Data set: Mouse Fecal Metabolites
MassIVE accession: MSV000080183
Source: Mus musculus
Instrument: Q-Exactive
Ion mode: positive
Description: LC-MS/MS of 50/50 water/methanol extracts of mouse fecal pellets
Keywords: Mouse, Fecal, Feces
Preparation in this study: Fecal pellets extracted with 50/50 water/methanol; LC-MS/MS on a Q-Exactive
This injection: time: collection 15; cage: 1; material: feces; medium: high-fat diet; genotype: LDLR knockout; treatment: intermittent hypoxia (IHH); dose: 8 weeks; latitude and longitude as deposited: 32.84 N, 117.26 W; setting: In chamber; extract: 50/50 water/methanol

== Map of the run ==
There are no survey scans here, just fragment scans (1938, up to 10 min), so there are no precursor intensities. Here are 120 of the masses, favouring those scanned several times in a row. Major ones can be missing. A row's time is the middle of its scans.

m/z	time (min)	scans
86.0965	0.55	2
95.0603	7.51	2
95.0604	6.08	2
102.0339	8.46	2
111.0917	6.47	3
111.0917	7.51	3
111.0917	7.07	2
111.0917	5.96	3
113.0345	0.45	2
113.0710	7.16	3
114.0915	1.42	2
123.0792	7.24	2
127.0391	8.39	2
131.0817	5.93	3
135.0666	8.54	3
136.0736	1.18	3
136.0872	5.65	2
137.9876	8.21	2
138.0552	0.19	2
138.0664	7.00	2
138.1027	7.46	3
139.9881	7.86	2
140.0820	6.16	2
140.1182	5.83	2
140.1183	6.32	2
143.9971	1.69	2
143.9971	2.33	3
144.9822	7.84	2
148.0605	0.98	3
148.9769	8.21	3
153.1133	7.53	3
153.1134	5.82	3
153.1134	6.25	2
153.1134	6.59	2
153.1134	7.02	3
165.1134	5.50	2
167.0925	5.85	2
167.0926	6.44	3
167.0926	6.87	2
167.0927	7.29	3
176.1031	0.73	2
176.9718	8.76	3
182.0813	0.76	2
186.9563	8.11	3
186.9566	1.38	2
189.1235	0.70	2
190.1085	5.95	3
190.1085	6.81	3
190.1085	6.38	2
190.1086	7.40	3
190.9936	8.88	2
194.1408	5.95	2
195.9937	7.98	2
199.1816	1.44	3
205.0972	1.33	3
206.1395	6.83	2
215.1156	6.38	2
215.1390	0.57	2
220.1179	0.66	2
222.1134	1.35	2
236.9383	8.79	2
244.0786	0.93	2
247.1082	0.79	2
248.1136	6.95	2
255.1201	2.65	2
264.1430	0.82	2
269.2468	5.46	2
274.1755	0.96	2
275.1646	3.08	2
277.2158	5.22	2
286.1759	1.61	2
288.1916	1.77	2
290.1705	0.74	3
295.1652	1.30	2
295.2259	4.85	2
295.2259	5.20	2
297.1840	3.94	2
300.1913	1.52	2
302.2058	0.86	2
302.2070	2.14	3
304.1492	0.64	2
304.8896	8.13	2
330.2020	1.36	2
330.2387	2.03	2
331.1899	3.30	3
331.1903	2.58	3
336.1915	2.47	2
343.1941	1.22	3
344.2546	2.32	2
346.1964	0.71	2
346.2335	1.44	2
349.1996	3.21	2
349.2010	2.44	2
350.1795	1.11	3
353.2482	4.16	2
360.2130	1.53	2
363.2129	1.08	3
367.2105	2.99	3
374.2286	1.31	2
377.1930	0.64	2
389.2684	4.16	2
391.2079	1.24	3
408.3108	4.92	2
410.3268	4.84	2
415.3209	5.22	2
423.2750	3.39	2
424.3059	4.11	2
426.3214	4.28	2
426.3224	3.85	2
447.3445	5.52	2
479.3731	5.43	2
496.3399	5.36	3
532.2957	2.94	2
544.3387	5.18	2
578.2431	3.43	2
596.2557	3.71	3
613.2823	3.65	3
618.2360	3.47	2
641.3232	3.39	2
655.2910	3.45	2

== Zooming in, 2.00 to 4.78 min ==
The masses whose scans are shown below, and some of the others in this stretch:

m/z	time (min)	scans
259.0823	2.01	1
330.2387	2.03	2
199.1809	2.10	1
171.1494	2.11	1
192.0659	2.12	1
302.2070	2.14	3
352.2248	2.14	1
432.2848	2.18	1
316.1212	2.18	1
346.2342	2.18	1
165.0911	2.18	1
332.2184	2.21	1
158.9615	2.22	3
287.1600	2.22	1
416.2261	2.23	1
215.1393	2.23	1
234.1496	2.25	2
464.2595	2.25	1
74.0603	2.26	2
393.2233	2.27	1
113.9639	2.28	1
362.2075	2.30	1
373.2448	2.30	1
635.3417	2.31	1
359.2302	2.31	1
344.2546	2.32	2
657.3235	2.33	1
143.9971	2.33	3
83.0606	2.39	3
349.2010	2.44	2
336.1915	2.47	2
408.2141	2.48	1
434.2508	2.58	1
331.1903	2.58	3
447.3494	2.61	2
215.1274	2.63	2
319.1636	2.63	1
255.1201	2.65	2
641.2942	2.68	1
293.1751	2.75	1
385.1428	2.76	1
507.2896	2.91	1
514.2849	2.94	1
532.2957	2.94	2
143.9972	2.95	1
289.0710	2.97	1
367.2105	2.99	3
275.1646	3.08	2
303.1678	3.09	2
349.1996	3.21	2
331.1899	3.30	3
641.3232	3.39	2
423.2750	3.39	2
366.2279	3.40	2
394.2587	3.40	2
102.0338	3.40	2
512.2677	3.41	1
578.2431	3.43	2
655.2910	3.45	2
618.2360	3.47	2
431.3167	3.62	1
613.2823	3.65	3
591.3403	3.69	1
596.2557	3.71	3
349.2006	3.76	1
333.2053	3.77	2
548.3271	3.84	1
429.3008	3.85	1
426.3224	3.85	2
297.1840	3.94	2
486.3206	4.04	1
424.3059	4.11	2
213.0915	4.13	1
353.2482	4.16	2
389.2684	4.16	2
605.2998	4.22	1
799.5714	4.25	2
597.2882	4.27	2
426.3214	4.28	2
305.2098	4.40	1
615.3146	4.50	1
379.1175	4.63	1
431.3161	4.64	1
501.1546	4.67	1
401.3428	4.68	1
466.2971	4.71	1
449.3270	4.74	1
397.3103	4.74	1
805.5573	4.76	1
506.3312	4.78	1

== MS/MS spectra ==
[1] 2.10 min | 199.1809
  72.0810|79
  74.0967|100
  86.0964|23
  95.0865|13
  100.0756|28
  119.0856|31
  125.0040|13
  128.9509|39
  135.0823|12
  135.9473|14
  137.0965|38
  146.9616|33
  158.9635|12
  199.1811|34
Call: Tentative composition C11H23N2O+. (p = 0.53).
Fragment ions: m/z 72.0810 C4H10N+; m/z 74.0967 C4H12N+; m/z 86.0964 C5H12N+; m/z 95.0865 C7H11+; m/z 100.0756 C5H10NO+; m/z 199.1811 C11H23N2O+ (precursor)

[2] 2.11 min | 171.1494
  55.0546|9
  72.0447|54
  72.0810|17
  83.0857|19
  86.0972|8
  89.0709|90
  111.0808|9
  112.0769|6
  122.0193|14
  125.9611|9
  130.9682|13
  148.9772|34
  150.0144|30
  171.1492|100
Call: Tentatively 3-Cyclohexyl-1,1-dimethylurea, CN(C)C(=O)NC1CCCCC1 (C9H18N2O, [M+H]+). (p = 0.61).
Structure candidates for C9H18N2O [M+H]+, most likely first: 3-Cyclohexyl-1,1-dimethylurea, CN(C)C(=O)NC1CCCCC1 (0.61); something else (0.39)
Fragment ions: m/z 55.0546 C4H7+; m/z 72.0447 C3H6NO+; m/z 72.0810 C4H10N+; m/z 83.0857 C6H11+; m/z 86.0972 C5H12N+; m/z 89.0709 C3H9N2O+; m/z 111.0808 C7H11O+; m/z 171.1492 C9H19N2O+ (precursor)

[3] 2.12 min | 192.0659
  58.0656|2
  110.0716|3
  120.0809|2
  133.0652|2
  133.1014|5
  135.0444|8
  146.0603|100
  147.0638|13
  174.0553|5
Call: Tentatively 5-hydroxyindole-3-acetic acid, O=C(O)Cc1c[nH]c2ccc(O)cc12 (C10H9NO3, [M+H]+). (p = 0.55). Class: Indoles and derivatives.
Structure candidates for C10H9NO3 [M+H]+, most likely first: 5-hydroxyindole-3-acetic acid, O=C(O)Cc1c[nH]c2ccc(O)cc12 (0.55); (2-oxo-2,3-dihydro-1H-indol-3-yl)acetic acid, O=C(O)CC1C(O)=Nc2ccccc21 (0.07); something else (0.38)
Fragment ions: m/z 135.0444 C8H7O2+; m/z 146.0603 C9H8NO+; m/z 174.0553 C10H8NO2+

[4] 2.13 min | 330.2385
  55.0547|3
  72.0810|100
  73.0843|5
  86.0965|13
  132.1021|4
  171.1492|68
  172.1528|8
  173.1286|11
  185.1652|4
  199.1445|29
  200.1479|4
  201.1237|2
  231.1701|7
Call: C16H32N3O4+; most likely C16H31N3O4 as [M+H]+. No structure assigned. (p = 0.99).
Structure candidates for C16H31N3O4 [M+H]+, most likely first: Val-Val-Leu, CC(C)CC(NC(=O)C(NC(=O)C(N)C(C)C)C(C)C)C(=O)O (0.29); Val-Val-Ile, CCC(C)C(NC(=O)C(NC(=O)C(N)C(C)C)C(C)C)C(=O)O (0.18); something else (0.53)
Fragment ions: m/z 72.0810 C4H10N+; m/z 86.0965 C5H12N+; m/z 132.1021 C6H14NO2+; m/z 171.1492 C9H19N2O+; m/z 173.1286 C8H17N2O2+; m/z 199.1445 C10H19N2O2+; m/z 231.1701 C11H23N2O3+

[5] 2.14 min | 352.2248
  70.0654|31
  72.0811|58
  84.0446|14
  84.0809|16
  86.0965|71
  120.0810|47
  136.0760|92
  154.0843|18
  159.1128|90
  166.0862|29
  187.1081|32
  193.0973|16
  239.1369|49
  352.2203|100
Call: Low-mass fragments fit 120.0810 C8H10N+, 86.0965 C5H12N+, 84.0809 C5H10N+, 84.0446 C4H6NO+, 72.0811 C4H10N+, 70.0654 C4H8N+.

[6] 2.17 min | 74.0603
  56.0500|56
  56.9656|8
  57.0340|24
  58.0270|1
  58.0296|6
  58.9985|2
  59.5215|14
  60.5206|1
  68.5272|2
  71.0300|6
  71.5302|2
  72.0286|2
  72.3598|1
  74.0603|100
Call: Composition C3H8NO+; not identified further. May be an in-source fragment. (p = 1.00).
Fragment ions: m/z 56.0500 C3H6N+; m/z 57.0340 C3H5O+; m/z 58.0296 C2H4NO+; m/z 74.0603 C3H8NO+ (precursor)

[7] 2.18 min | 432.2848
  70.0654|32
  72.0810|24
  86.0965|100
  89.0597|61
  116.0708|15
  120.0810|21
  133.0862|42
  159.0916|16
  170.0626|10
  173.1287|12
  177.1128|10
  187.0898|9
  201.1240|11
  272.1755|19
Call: Low-mass fragments fit 159.0916 C10H11N2+, 120.0810 C8H10N+, 116.0708 C5H10NO2+, 89.0597 C4H9O2+, 86.0965 C5H12N+, 72.0810 C4H10N+, 70.0654 C4H8N+.

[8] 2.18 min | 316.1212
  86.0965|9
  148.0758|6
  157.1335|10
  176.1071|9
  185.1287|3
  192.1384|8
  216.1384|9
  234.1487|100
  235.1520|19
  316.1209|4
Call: Tentative composition C14H22NO5S+. (p = 0.58).
Fragment ions: m/z 86.0965 C5H12N+; m/z 148.0758 C9H10NO+; m/z 176.1071 C11H14NO+; m/z 192.1384 C12H18NO+; m/z 216.1384 C14H18NO+; m/z 234.1487 C14H20NO2+; m/z 316.1209 C14H22NO5S+ (precursor)

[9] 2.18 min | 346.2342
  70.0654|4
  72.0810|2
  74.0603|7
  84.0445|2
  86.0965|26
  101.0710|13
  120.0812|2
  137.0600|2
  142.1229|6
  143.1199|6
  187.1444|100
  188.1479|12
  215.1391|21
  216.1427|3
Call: C16H32N3O5+; most likely C16H31N3O5 as [M+H]+. No structure assigned. (p = 0.98).
Structure candidates for C16H31N3O5 [M+H]+, most likely first: Thr-Ile-Ile, CCC(C)C(NC(=O)C(NC(=O)C(N)C(C)O)C(C)CC)C(=O)O (0.13); Thr-Ile-Leu, CCC(C)C(NC(=O)C(N)C(C)O)C(=O)NC(CC(C)C)C(=O)O (0.07); Thr-Leu-Ile, CCC(C)C(NC(=O)C(CC(C)C)NC(=O)C(N)C(C)O)C(=O)O (0.05); something else (0.75)
Fragment ions: m/z 70.0654 C4H8N+; m/z 74.0603 C3H8NO+; m/z 86.0965 C5H12N+; m/z 101.0710 C4H9N2O+; m/z 142.1229 C8H16NO+; m/z 187.1444 C9H19N2O2+; m/z 215.1391 C10H19N2O3+

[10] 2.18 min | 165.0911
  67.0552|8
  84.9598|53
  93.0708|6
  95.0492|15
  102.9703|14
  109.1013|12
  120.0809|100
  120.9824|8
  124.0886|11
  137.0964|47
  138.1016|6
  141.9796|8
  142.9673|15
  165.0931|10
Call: Precursor loses CO to 137.0964. Low-mass fragments fit 120.0809 C8H10N+, 109.1013 C8H13+, 93.0708 C7H9+, 67.0552 C5H7+.

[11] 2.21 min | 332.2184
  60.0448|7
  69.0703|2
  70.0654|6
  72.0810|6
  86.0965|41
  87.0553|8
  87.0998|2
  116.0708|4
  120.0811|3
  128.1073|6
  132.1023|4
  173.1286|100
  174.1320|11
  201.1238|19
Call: Tentatively Ser-Ile-Leu, CCC(C)C(NC(=O)C(N)CO)C(=O)NC(CC(C)C)C(=O)O or a related isomer (C15H29N3O5, [M+H]+). (p = 0.51). Class: Carboxylic acids and derivatives.
Fragment ions: m/z 60.0448 C2H6NO+; m/z 70.0654 C4H8N+; m/z 72.0810 C4H10N+; m/z 86.0965 C5H12N+; m/z 87.0553 C3H7N2O+; m/z 128.1073 C7H14NO+; m/z 173.1286 C8H17N2O2+; m/z 201.1238 C9H17N2O3+

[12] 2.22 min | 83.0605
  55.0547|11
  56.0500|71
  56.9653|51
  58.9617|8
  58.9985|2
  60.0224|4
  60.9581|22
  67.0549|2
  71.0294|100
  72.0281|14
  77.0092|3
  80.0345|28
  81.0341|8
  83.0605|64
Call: Composition C4H7N2+; not identified further. A better scan would help confirm this. Much of the strong signal is not assigned to this ion.

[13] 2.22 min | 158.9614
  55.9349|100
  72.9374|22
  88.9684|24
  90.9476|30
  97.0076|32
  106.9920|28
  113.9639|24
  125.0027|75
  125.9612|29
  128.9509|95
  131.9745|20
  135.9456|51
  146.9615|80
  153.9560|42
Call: Likely salt cluster ion. (p = 0.80)

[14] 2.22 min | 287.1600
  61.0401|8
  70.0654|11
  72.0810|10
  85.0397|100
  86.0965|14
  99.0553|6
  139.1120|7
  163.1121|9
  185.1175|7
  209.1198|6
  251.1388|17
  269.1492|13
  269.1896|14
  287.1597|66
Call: Tentative composition C13H23N2O5+. (p = 0.72).
Fragment ions: m/z 70.0654 C4H8N+; m/z 72.0810 C4H10N+; m/z 85.0397 C3H5N2O+; m/z 86.0965 C5H12N+; m/z 99.0553 C4H7N2O+; m/z 139.1120 C9H15O+; m/z 163.1121 C11H15O+; m/z 185.1175 C10H17O3+; m/z 251.1388 C13H19N2O3+; m/z 269.1492 C13H21N2O4+; m/z 287.1597 C13H23N2O5+ (precursor)

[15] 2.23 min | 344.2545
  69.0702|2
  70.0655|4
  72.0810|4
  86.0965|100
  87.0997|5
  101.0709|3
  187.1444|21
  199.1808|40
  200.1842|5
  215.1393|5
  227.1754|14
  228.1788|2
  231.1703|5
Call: C17H34N3O4+; most likely C17H33N3O4 as [M+H]+. No structure assigned. (p = 1.00).
Structure candidates for C17H33N3O4 [M+H]+, most likely first: Leu-Leu-Val, CC(C)CC(N)C(=O)NC(CC(C)C)C(=O)NC(C(=O)O)C(C)C (0.05); Ile-Leu-Val, CCC(C)C(N)C(=O)NC(CC(C)C)C(=O)NC(C(=O)O)C(C)C (0.03); Leu-Ile-Val, CCC(C)C(NC(=O)C(N)CC(C)C)C(=O)NC(C(=O)O)C(C)C (0.03); something else (0.89)
Fragment ions: m/z 70.0655 C4H8N+; m/z 72.0810 C4H10N+; m/z 86.0965 C5H12N+; m/z 187.1444 C9H19N2O2+; m/z 199.1808 C11H23N2O+; m/z 215.1393 C10H19N2O3+; m/z 227.1754 C12H23N2O2+; m/z 231.1703 C11H23N2O3+

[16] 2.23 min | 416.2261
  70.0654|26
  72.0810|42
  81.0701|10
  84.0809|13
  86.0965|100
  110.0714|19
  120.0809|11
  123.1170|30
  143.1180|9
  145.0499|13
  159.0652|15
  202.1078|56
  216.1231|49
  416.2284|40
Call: Low-mass fragments fit 123.1170 C9H15+, 120.0809 C8H10N+, 86.0965 C5H12N+, 84.0809 C5H10N+, 81.0701 C6H9+, 72.0810 C4H10N+, 70.0654 C4H8N+.

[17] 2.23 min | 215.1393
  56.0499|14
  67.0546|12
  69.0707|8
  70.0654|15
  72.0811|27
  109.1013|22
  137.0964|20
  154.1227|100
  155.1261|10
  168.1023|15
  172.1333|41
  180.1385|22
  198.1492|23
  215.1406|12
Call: Likely Dethiobiotin, CC1NC(=O)NC1CCCCCC(=O)O (C10H18N2O3, [M+H]+). (p = 0.74).
Structure candidates for C10H18N2O3 [M+H]+, most likely first: Dethiobiotin, CC1NC(=O)NC1CCCCCC(=O)O (0.74); something else (0.26)
Fragment ions: m/z 56.0499 C3H6N+; m/z 67.0546 C5H7+; m/z 69.0707 C5H9+; m/z 70.0654 C4H8N+; m/z 72.0811 C4H10N+; m/z 109.1013 C8H13+; m/z 137.0964 C9H13O+; m/z 154.1227 C9H16NO+; m/z 168.1023 C9H14NO2+; m/z 172.1333 C9H18NO2+; m/z 215.1406 C10H19N2O3+ (precursor)

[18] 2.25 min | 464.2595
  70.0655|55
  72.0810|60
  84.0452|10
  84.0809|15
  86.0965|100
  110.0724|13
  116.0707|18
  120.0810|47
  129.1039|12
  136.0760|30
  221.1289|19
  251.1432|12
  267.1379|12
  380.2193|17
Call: Low-mass fragments fit 120.0810 C8H10N+, 116.0707 C5H10NO2+, 86.0965 C5H12N+, 84.0809 C5H10N+, 84.0452 C4H6NO+, 72.0810 C4H10N+, 70.0655 C4H8N+.

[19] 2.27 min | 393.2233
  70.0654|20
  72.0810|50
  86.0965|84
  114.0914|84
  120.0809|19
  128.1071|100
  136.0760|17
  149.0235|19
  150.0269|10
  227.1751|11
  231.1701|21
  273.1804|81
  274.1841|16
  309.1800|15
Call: C17H33N2O8+; most likely C17H32N2O8 as [M+H]+. No structure assigned. (p = 0.85). Class: Carboxylic acids and derivatives.
Fragment ions: m/z 70.0654 C4H8N+; m/z 72.0810 C4H10N+; m/z 86.0965 C5H12N+; m/z 114.0914 C6H12NO+; m/z 120.0809 C8H10N+; m/z 128.1071 C7H14NO+; m/z 136.0760 C8H10NO+; m/z 149.0235 C8H5O3+; m/z 227.1751 C12H23N2O2+; m/z 231.1701 C11H23N2O3+; m/z 273.1804 C13H25N2O4+; m/z 309.1800 C16H25N2O4+

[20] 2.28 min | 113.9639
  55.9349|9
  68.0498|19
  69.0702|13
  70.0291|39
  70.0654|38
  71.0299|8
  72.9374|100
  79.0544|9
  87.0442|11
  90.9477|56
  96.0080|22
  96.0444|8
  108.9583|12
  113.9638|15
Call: Probably not a sample metabolite as such: iron adduct ion, FeC2H4NO+. (p = 0.97)

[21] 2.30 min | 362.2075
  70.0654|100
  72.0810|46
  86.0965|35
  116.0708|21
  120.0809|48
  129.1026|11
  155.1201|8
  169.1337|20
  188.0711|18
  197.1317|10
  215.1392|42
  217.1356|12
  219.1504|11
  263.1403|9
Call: C19H28N3O4+; most likely C19H27N3O4 as [M+H]+. No structure assigned. (p = 0.80).
Structure candidates for C19H27N3O4 [M+H]+, most likely first: Pro-Phe-Val, CC(C)C(NC(=O)C(Cc1ccccc1)NC(=O)C1CCCN1)C(=O)O (0.09); Phe-Pro-Val, CC(C)C(NC(=O)C1CCCN1C(=O)C(N)Cc1ccccc1)C(=O)O (0.03); something else (0.88)
Fragment ions: m/z 70.0654 C4H8N+; m/z 72.0810 C4H10N+; m/z 86.0965 C5H12N+; m/z 116.0708 C5H10NO2+; m/z 120.0809 C8H10N+; m/z 129.1026 C6H13N2O+; m/z 169.1337 C9H17N2O+; m/z 188.0711 C11H10NO2+; m/z 197.1317 C15H17+; m/z 215.1392 C10H19N2O3+; m/z 219.1504 C13H19N2O+; m/z 263.1403 C14H19N2O3+

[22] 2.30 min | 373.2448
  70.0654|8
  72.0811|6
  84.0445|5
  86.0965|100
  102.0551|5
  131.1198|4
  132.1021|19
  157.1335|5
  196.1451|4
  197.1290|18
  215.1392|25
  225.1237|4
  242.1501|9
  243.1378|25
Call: Tentatively Gln-Leu-Ile, CCC(C)C(NC(=O)C(CC(C)C)NC(=O)C(N)CCC(N)=O)C(=O)O or a related isomer (C17H32N4O5, [M+H]+). (p = 0.51). Class: Carboxylic acids and derivatives.
Fragment ions: m/z 70.0654 C4H8N+; m/z 72.0811 C4H10N+; m/z 84.0445 C4H6NO+; m/z 86.0965 C5H12N+; m/z 102.0551 C4H8NO2+; m/z 132.1021 C6H14NO2+; m/z 157.1335 C8H17N2O+; m/z 196.1451 C10H18N3O+; m/z 197.1290 C10H17N2O2+; m/z 215.1392 C10H19N2O3+; m/z 225.1237 C11H17N2O3+; m/z 242.1501 C11H20N3O3+

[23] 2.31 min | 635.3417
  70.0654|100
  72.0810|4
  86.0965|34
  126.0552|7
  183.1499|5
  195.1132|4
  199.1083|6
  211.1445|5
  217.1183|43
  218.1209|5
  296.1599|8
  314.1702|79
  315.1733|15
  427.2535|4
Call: C30H47N6O9+; most likely C30H46N6O9 as [M+H]+. No structure assigned. (p = 0.78).
Structure candidates for C30H46N6O9 [M+H]+, most likely first: CC(C)CC(NC(=O)C1CCCN1C(=O)C1CCC(=O)N1)C(=O)N1CCCC1C(=O)N1CCCC1C(=O)NC(C(=O)O)C(C)O (in silico) (0.12); something else (0.88)
Fragment ions: m/z 70.0654 C4H8N+; m/z 86.0965 C5H12N+; m/z 126.0552 C6H8NO2+; m/z 183.1499 C10H19N2O+; m/z 195.1132 C10H15N2O2+; m/z 199.1083 C9H15N2O3+; m/z 211.1445 C11H19N2O2+; m/z 296.1599 C14H22N3O4+; m/z 314.1702 C14H24N3O5+

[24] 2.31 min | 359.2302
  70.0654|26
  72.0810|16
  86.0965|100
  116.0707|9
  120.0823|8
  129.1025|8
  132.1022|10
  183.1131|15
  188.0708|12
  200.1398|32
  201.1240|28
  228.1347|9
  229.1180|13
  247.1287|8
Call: Tentatively Asn-Leu-Ile, CCC(C)C(NC(=O)C(CC(C)C)NC(=O)C(N)CC(N)=O)C(=O)O or a related isomer (C16H30N4O5, [M+H]+). (p = 0.52). Class: Polypeptides.
Fragment ions: m/z 70.0654 C4H8N+; m/z 72.0810 C4H10N+; m/z 86.0965 C5H12N+; m/z 116.0707 C5H10NO2+; m/z 129.1025 C6H13N2O+; m/z 132.1022 C6H14NO2+; m/z 183.1131 C9H15N2O2+; m/z 188.0708 C11H10NO2+; m/z 200.1398 C9H18N3O2+; m/z 201.1240 C9H17N2O3+; m/z 228.1347 C10H18N3O3+; m/z 229.1180 C10H17N2O4+; m/z 247.1287 C10H19N2O5+

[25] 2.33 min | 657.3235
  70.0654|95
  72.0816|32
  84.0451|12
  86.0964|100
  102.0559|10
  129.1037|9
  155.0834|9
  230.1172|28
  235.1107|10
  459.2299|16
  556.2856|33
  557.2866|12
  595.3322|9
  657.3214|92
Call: Comes out with scan 23, and together they fit one molecule, C30H46N6O9, as [M+H]+ there and [M+Na]+ here. The ion is then C30H46N6NaO9+.
Fragment ions: m/z 70.0654 C4H8N+; m/z 72.0816 C4H10N+; m/z 84.0451 C4H6NO+; m/z 86.0964 C5H12N+; m/z 102.0559 C4H8NO2+; m/z 230.1172 C14H16NO2+; m/z 657.3214 C30H46N6NaO9+ (precursor)

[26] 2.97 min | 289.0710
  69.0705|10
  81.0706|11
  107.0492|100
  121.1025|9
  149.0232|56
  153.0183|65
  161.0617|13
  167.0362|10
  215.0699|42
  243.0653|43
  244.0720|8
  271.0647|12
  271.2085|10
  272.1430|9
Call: Level 3: C15H12O6 | [M+H]+ | Dihydrokaempferol or isomer | Oc1cc(O)cc2c1C(=O)C(O)C(c1ccc(O)cc1)O2.
Fragment ions: m/z 107.0492 C7H7O+; m/z 149.0232 C8H5O3+; m/z 153.0183 C7H5O4+; m/z 215.0699 C13H11O3+; m/z 243.0653 C14H11O4+

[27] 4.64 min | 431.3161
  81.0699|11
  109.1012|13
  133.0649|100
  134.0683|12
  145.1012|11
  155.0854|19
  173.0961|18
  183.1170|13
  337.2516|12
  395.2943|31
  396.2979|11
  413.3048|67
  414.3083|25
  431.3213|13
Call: Composition C27H43O4+; not identified further. (p = 0.99).
Fragment ions: m/z 81.0699 C6H9+; m/z 109.1012 C8H13+; m/z 133.0649 C9H9O+; m/z 145.1012 C11H13+; m/z 155.0854 C12H11+; m/z 173.0961 C12H13O+; m/z 183.1170 C14H15+; m/z 337.2516 C24H33O+; m/z 395.2943 C27H39O2+; m/z 413.3048 C27H41O3+

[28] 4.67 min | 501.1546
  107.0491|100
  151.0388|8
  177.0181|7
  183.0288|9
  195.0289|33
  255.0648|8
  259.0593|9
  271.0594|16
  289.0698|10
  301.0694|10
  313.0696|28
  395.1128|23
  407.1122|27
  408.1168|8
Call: C29H25O8+; most likely C29H24O8 as [M+H]+. No structure assigned. (p = 0.96). Class: Diarylheptanoids.
Structure candidates for C29H24O8 [M+H]+, most likely first: gericudranin D, O=C1c2c(O)c(Cc3ccc(O)cc3)c(O)c(Cc3ccc(O)cc3)c2OC(c2ccc(O)cc2)C1O (0.13); something else (0.87)
Fragment ions: m/z 107.0491 C7H7O+; m/z 151.0388 C8H7O3+; m/z 177.0181 C9H5O4+; m/z 183.0288 C8H7O5+; m/z 195.0289 C9H7O5+; m/z 255.0648 C15H11O4+; m/z 259.0593 C14H11O5+; m/z 271.0594 C15H11O5+; m/z 289.0698 C15H13O6+; m/z 301.0694 C16H13O6+; m/z 313.0696 C17H13O6+; m/z 395.1128 C22H19O7+; m/z 407.1122 C23H19O7+

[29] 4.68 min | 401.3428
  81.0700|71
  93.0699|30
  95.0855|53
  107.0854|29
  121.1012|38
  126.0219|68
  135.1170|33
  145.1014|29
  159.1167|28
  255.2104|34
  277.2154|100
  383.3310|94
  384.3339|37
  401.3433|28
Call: Composition C27H45O2+; not identified further. (p = 1.00).
Fragment ions: m/z 81.0700 C6H9+; m/z 93.0699 C7H9+; m/z 95.0855 C7H11+; m/z 107.0854 C8H11+; m/z 121.1012 C9H13+; m/z 135.1170 C10H15+; m/z 145.1014 C11H13+; m/z 159.1167 C12H15+; m/z 255.2104 C19H27+; m/z 277.2154 C18H29O2+; m/z 383.3310 C27H43O+; m/z 401.3433 C27H45O2+ (precursor)

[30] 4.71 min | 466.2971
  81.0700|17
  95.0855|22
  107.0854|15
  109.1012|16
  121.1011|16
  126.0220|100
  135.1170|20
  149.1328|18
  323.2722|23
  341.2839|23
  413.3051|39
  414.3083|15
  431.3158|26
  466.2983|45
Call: Composition C26H44NO4S+; not identified further. (p = 0.99).
Fragment ions: m/z 81.0700 C6H9+; m/z 95.0855 C7H11+; m/z 107.0854 C8H11+; m/z 109.1012 C8H13+; m/z 121.1011 C9H13+; m/z 126.0220 C2H8NO3S+; m/z 135.1170 C10H15+; m/z 149.1328 C11H17+; m/z 323.2722 C24H35+; m/z 341.2839 C24H37O+; m/z 466.2983 C26H44NO4S+ (precursor)

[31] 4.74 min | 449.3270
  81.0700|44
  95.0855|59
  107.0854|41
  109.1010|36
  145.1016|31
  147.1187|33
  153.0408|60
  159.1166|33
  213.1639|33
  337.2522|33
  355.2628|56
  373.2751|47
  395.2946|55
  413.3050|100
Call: Composition C27H45O5+; not identified further. (p = 0.93). Class: Steroids and steroid derivatives.
Fragment ions: m/z 81.0700 C6H9+; m/z 95.0855 C7H11+; m/z 107.0854 C8H11+; m/z 109.1010 C8H13+; m/z 145.1016 C11H13+; m/z 159.1166 C12H15+; m/z 213.1639 C16H21+; m/z 337.2522 C24H33O+; m/z 355.2628 C24H35O2+; m/z 373.2751 C24H37O3+; m/z 395.2946 C27H39O2+; m/z 413.3050 C27H41O3+

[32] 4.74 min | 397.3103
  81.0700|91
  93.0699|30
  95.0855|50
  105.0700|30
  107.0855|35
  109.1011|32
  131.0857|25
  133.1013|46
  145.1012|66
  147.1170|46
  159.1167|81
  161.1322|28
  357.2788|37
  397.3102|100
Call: Composition C27H41O2+; not identified further. (p = 1.00). Class: Steroids and steroid derivatives.
Structure candidates, most likely first: 3beta,7alpha-Dihydroxy-5-cholestenoate, CC(CCCC(C)C1CCC2C3C(O)C=C4CC(O)CCC4(C)C3CCC12C)C(=O)O as [M+H-2H2O]+ (0.22); CC(CCCC(C)C1CCC2C3C=CC4=CC(O)CCC4(C)C3CCC12C)C(=O)O as [M+H-H2O]+ (0.04); 3beta,4beta-dihydroxycholest-5-en-26-oate, CC(CCCC(C)C1CCC2C3CC=C4C(O)C(O)CCC4(C)C3CCC12C)C(=O)O as [M+H-2H2O]+ (0.04); something else (0.70)
Fragment ions: m/z 81.0700 C6H9+; m/z 93.0699 C7H9+; m/z 95.0855 C7H11+; m/z 105.0700 C8H9+; m/z 107.0855 C8H11+; m/z 109.1011 C8H13+; m/z 131.0857 C10H11+; m/z 133.1013 C10H13+; m/z 145.1012 C11H13+; m/z 147.1170 C11H15+; m/z 159.1167 C12H15+; m/z 161.1322 C12H17+; m/z 357.2788 C24H37O2+; m/z 397.3102 C27H41O2+ (precursor)

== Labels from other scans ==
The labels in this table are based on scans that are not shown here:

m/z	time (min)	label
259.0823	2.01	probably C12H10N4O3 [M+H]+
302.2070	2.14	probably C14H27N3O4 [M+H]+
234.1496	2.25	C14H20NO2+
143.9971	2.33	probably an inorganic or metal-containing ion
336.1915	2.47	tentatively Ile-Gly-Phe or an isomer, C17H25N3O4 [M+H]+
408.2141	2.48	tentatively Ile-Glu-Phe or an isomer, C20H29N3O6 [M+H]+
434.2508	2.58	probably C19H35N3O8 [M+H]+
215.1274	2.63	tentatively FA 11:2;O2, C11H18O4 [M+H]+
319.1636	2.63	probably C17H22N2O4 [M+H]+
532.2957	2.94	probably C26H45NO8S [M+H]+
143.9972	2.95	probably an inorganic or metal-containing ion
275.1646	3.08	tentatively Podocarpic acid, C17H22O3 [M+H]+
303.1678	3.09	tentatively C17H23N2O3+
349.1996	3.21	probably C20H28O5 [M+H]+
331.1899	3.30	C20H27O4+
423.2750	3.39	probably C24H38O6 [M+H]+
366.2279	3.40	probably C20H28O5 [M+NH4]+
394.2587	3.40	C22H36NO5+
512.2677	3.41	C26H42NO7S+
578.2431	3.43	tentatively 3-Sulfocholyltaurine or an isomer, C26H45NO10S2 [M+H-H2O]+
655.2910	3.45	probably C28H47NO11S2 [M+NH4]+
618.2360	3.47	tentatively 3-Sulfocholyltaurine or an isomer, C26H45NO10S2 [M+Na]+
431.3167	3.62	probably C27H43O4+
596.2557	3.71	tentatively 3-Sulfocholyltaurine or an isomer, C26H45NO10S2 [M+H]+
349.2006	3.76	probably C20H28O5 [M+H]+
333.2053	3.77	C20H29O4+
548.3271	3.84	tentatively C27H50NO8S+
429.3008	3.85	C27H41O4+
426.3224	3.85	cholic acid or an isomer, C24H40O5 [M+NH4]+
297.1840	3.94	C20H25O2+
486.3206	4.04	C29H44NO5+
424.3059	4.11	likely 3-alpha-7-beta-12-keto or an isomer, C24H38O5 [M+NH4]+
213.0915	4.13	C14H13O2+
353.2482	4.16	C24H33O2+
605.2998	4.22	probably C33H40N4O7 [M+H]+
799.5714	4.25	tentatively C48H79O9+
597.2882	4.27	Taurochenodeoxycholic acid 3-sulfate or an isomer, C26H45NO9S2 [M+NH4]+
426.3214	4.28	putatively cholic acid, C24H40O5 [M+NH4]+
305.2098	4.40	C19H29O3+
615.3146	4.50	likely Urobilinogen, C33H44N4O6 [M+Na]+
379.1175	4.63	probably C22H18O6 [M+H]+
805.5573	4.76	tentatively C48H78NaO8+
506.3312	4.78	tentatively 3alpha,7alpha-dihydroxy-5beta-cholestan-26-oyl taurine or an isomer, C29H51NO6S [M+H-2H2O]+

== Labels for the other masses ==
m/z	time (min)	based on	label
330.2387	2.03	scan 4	probably C16H31N3O4 [M+H]+
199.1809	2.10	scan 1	tentatively C11H23N2O+
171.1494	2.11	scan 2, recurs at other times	tentatively 3-Cyclohexyl-1,1-dimethylurea, C9H18N2O [M+H]+ (perhaps background, or a peak's tail)
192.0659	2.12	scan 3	tentatively 5-hydroxyindole-3-acetic acid, C10H9NO3 [M+H]+
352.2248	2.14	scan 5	unknown
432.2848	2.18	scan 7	unknown
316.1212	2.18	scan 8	tentatively C14H22NO5S+
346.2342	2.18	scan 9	probably C16H31N3O5 [M+H]+
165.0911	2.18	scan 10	unknown
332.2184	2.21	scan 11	tentatively Ser-Ile-Leu or an isomer, C15H29N3O5 [M+H]+
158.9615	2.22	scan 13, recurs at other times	probably a salt cluster ion (perhaps background, or a peak's tail)
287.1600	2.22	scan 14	tentatively C13H23N2O5+
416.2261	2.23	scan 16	unknown
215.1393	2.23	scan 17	likely Dethiobiotin, C10H18N2O3 [M+H]+
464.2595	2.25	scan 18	unknown
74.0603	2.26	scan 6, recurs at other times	C3H8NO+ (perhaps background, or a peak's tail)
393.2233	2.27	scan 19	probably C17H32N2O8 [M+H]+
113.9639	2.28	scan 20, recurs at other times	probably an iron adduct ion (perhaps background, or a peak's tail)
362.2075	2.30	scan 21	probably C19H27N3O4 [M+H]+
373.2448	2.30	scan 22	tentatively Gln-Leu-Ile or an isomer, C17H32N4O5 [M+H]+
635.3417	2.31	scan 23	probably C30H46N6O9 [M+H]+
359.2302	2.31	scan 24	tentatively Asn-Leu-Ile or an isomer, C16H30N4O5 [M+H]+
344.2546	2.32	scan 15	probably C17H33N3O4 [M+H]+
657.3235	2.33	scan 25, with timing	probably [M+Na]+ of the molecule that gives 635.3417 (C30H46N6O9)
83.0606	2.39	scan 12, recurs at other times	probably C4H7N2+ (the spectrum may be mixed) (perhaps background, or a peak's tail)
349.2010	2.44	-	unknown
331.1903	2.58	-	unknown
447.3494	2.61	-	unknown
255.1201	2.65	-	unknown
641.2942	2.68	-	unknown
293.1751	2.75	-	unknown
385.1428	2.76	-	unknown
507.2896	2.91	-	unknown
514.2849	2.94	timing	probably [M+H-H2O]+ of the molecule that gives 532.2957 (C26H45NO8S)
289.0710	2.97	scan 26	tentatively Dihydrokaempferol or an isomer, C15H12O6 [M+H]+
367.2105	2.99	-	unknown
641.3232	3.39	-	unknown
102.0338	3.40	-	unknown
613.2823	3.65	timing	probably [M+NH4]+ of the molecule that gives 596.2557 (tentatively 3-Sulfocholyltaurine or an isomer)
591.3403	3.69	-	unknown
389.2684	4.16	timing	probably [M+H-H2O]+ of the molecule that gives 424.3059 (likely 3-alpha-7-beta-12-keto or an isomer)
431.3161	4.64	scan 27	C27H43O4+
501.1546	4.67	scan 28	probably C29H24O8 [M+H]+
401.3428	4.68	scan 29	C27H45O2+
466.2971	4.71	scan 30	C26H44NO4S+
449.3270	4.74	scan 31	C27H45O5+
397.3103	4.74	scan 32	C27H41O2+

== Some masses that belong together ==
- At 2.31 min, 2 masses probably come from one molecule, C30H46N6O9: 635.3417 [M+H]+ and 657.3235 [M+Na]+.
- At 2.94 min, 2 masses probably come from one molecule, C26H45NO8S: 532.2957 [M+H]+ and 514.2849 [M+H-H2O]+.
- At 3.71 min, 2 masses probably come from one molecule, tentatively 3-Sulfocholyltaurine or an isomer (C26H45NO10S2): 596.2557 [M+H]+ and 613.2823 [M+NH4]+.
- At 4.11 min, 2 masses probably come from one molecule, likely 3-alpha-7-beta-12-keto or an isomer (C24H38O5): 424.3059 [M+NH4]+ and 389.2684 [M+H-H2O]+.